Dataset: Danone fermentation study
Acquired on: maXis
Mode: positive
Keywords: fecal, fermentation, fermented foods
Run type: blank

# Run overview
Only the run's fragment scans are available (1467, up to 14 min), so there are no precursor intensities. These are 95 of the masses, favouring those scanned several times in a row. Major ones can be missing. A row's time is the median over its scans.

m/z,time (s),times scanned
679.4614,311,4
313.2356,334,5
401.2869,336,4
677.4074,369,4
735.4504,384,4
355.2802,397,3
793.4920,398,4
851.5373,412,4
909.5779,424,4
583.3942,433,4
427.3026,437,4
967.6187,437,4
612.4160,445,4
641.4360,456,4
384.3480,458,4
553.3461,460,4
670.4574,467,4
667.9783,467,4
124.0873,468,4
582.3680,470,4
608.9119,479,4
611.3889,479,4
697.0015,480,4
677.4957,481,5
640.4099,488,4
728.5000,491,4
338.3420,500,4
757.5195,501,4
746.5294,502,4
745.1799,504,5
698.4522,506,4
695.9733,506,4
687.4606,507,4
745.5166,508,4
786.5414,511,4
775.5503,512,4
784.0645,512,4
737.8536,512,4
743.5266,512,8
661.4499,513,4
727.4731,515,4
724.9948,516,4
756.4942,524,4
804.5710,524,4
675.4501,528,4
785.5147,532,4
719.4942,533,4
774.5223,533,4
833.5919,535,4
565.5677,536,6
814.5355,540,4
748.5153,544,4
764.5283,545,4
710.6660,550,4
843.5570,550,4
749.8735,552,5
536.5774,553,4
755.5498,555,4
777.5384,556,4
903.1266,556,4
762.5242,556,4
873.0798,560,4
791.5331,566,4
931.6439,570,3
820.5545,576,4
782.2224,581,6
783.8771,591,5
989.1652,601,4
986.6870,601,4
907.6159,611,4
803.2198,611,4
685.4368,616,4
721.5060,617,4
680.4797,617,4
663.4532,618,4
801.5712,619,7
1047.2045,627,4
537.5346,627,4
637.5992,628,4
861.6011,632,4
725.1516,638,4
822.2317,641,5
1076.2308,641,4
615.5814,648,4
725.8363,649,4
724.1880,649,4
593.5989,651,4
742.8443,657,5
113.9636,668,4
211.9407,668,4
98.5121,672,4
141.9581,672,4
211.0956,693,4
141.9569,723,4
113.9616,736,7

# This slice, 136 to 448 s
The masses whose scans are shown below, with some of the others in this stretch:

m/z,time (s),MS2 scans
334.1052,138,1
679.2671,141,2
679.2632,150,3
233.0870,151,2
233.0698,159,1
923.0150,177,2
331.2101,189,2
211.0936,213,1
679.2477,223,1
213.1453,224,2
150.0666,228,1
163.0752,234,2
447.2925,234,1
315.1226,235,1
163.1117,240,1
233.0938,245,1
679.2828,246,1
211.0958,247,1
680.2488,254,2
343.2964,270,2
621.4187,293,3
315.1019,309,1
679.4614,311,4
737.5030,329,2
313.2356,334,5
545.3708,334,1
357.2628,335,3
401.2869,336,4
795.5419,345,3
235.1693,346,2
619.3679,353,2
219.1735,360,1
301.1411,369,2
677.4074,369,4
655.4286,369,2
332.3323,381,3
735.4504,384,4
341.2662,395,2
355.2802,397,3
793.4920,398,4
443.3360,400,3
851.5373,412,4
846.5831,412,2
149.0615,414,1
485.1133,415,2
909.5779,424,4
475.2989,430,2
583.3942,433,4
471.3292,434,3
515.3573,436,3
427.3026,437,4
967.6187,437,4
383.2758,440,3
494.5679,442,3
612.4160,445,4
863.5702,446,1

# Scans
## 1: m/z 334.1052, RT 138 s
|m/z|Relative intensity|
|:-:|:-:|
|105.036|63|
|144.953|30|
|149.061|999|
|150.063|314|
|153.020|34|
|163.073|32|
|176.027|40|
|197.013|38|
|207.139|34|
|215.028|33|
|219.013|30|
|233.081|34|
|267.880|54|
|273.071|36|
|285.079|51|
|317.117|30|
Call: Ion formula probably C18H17NNaO4+. This ion alone may not settle the call.

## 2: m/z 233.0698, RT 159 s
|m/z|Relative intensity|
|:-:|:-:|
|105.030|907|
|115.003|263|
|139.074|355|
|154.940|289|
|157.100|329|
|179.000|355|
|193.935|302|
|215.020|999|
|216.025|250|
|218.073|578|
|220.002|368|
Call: Formula: undetermined. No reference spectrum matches.

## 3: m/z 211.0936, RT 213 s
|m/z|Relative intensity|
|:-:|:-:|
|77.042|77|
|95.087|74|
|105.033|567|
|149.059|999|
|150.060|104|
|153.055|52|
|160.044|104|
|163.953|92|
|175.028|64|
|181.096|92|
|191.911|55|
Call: Ion formula probably C9H16NaO4+. The call may need more than this one scan.

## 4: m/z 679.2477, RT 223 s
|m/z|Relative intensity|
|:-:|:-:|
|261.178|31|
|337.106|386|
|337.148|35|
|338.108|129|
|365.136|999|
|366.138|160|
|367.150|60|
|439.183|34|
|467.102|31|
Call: Ion formula probably C35H35N8O5S+. A better scan would help confirm this. Estimated probability 0.64.
Structure candidates for C35H34N8O5S [M+H]+, most likely first: [C-]#[N+]C(=Cc1cc2c(s1)-c1ccc(N(C)CCOC(=O)NCc3ccc(COc4nc(N)nc5nc[nH]c45)cc3)cc1C2(C)C)C(=O)OC: 17%; COC(=O)C(C#N)=Cc1cc2c(s1)-c1ccc(N(C)CCOC(=O)NCc3ccc(COc4nc(N)nc5nc[nH]c45)cc3)cc1C2(C)C: 10%; other: 73%

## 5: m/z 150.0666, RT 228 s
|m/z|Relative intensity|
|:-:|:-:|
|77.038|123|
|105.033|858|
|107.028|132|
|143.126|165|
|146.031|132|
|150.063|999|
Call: Ion C7H8N3O+, likely [M+H]+ of C7H7N3O; structure open.

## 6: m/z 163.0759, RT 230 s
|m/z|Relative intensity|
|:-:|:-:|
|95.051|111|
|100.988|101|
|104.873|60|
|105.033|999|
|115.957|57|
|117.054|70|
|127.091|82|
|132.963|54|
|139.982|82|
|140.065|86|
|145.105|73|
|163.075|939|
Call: Ion formula probably C10H11O2+. Estimated probability 0.66.
Annotated peaks: 105.033 = C7H5O+ loss of C3H6O; 163.075 = C10H11O2+ precursor
Structure candidates for C10H10O2 [M+H]+, most likely first: Allyl benzoate, C=CCOC(=O)c1ccccc1: 41%; Benzoylacetone, CC(=O)CC(=O)c1ccccc1: 5%; 1-(7-methoxycyclohepta-1,3,4,6-tetraen-1-yl)ethanone, COC1=CC=C=CC=C1C(C)=O: 4%; other: 50%

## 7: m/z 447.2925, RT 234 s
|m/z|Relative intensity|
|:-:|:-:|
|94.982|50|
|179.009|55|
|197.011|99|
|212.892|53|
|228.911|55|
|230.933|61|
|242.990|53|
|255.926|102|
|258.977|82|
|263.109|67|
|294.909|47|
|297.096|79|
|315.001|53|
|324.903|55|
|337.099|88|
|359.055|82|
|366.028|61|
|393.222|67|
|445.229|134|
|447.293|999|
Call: Ion formula probably C21H44NaO8+. This ion alone may not settle the call.

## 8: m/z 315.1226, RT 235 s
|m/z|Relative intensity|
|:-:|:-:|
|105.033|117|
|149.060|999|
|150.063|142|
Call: Tentatively Diethylene glycol dibenzoate, O=C(OCCOCCOC(=O)c1ccccc1)c1ccccc1 (C18H18O5, [M+H]+). Estimated probability 0.62.
Annotated peaks: 105.033 = C7H5O+; 149.060 = C9H9O2+
Structure candidates for C18H18O5 [M+H]+, most likely first: Diethylene glycol dibenzoate, O=C(OCCOCCOC(=O)c1ccccc1)c1ccccc1: 62%; other: 38%

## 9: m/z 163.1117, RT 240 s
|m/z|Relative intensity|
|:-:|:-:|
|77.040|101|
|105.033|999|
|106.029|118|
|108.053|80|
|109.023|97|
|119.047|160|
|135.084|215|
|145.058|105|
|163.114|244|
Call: Ion formula probably C11H15O+. Estimated probability 0.87.
Annotated peaks: 105.033 = C7H5O+ loss of C4H10
Structure candidates for C11H14O [M+H]+, most likely first: 3-butan-2-yl-3H-cyclopenta[c]furan, CCC(C)C1OC=C2C=CC=C21: 20%; 3-ethyl-5-prop-1-enylphenol, CC=Cc1cc(O)cc(CC)c1: 7%; 2-ethyl-5-prop-1-enylphenol, CC=Cc1ccc(CC)c(O)c1: 4%; other: 69%

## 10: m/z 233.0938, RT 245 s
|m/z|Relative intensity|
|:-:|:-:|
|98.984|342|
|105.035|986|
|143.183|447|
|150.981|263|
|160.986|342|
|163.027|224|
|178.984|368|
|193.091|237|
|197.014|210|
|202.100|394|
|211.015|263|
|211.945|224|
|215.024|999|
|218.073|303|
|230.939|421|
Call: Ion formula probably C12H18KO2+. This ion alone may not settle the call.

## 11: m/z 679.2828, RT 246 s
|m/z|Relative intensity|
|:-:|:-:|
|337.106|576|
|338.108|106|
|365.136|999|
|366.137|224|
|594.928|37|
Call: Tentative formulas, best first: C34H44N2NaO11+ 0.11. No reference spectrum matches.

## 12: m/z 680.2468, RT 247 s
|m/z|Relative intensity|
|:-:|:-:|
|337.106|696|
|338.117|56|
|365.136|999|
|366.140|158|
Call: Tentative formulas, best first: C39H38NO10+ 0.12. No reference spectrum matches.

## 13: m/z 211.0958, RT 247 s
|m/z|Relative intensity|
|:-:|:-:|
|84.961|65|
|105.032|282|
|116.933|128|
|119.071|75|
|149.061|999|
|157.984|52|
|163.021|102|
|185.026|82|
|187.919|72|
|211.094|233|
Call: Ion formula probably C11H15O4+. A better scan would help confirm this.

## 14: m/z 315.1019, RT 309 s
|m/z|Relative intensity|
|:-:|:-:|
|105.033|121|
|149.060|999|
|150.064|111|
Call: Formula: undetermined. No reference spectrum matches.

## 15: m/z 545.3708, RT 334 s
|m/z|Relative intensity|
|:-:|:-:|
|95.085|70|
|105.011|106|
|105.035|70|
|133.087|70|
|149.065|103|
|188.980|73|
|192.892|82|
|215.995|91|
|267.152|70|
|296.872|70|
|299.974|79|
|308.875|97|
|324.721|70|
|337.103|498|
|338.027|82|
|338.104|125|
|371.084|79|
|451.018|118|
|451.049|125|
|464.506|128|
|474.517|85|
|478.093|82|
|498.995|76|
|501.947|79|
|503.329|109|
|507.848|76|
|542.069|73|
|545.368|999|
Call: By mass alone: 133.087 C6H13O3+, 95.085 C7H11+. Formula: undetermined. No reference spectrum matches.

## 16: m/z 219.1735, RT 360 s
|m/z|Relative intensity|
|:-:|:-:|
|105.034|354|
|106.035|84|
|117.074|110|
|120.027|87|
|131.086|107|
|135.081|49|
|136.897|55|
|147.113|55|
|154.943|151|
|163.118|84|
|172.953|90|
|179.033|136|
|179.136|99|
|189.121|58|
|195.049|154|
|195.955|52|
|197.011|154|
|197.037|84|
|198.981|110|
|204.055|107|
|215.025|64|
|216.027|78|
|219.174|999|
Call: Ion formula probably C15H23O+. A better scan would help confirm this.

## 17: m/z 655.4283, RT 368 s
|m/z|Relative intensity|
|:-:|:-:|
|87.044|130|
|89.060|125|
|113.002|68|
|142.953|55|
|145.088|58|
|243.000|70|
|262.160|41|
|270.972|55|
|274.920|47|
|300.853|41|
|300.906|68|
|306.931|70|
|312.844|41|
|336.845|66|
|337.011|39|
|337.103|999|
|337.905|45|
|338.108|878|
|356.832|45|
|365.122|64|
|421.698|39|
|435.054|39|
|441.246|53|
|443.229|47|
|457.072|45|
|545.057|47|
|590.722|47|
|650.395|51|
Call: By mass alone: 89.060 C4H9O2+, 87.044 C4H7O2+. Formula: undetermined. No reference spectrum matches.

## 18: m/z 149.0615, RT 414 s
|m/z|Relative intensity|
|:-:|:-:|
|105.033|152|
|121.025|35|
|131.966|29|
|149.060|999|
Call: Ion C9H9O2+, likely [M+H]+ of C9H8O2; structure open. Estimated probability 0.74.
Annotated peaks: 105.033 = C7H5O+ loss of C2H4O; 149.060 = C9H9O2+ precursor

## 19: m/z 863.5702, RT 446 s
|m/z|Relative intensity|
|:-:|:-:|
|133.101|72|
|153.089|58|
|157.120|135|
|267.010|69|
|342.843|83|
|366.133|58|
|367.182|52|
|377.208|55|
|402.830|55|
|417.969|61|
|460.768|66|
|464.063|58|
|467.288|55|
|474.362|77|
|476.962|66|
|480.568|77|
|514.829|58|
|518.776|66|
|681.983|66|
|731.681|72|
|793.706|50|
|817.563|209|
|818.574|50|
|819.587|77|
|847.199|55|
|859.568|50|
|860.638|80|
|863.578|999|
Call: Precursor loses CH2O2 to 817.563. By mass alone: 133.101 C10H13+. Formula: undetermined. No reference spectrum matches.

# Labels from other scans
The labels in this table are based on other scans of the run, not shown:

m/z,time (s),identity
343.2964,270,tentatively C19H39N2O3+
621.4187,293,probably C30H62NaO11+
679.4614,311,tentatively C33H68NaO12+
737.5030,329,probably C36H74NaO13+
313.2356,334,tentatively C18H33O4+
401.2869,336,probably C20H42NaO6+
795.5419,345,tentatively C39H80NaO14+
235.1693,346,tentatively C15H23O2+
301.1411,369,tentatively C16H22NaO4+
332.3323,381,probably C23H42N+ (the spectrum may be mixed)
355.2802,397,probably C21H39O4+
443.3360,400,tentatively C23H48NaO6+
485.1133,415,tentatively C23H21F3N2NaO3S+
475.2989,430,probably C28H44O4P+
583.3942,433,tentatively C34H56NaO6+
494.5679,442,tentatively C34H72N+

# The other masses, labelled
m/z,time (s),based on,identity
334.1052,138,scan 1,tentatively C18H17NNaO4+
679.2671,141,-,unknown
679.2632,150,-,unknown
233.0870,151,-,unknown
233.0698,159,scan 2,unknown
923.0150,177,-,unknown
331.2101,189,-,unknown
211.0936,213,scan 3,tentatively C9H16NaO4+
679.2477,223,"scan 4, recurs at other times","tentatively C35H35N8O5S+ (perhaps background, or a peak's tail)"
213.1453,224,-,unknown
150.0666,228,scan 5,probably C7H7N3O [M+H]+
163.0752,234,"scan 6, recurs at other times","tentatively C10H11O2+ (perhaps background, or a peak's tail)"
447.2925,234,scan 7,tentatively C21H44NaO8+
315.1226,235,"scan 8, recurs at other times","tentatively Diethylene glycol dibenzoate, C18H18O5 [M+H]+, usually a lab contaminant (perhaps background, or a peak's tail)"
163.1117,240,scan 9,tentatively C11H15O+
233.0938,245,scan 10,tentatively C12H18KO2+
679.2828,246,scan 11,unknown
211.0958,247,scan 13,tentatively C11H15O4+
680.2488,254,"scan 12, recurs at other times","unknown (perhaps background, or a peak's tail)"
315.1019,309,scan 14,unknown
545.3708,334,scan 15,unknown
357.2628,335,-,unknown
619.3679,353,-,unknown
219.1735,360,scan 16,tentatively C15H23O+
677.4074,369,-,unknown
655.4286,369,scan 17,unknown
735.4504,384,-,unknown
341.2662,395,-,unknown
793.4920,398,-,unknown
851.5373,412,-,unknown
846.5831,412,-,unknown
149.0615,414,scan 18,probably C9H8O2 [M+H]+
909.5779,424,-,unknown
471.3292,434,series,"probably an ethoxylated polymer, in a series 44.026 Da apart in neutral mass"
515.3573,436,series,"probably an ethoxylated polymer, in a series 44.026 Da apart in neutral mass"
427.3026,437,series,"probably an ethoxylated polymer, in a series 44.026 Da apart in neutral mass"
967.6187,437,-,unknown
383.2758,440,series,"probably an ethoxylated polymer, in a series 44.026 Da apart in neutral mass"
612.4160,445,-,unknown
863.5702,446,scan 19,unknown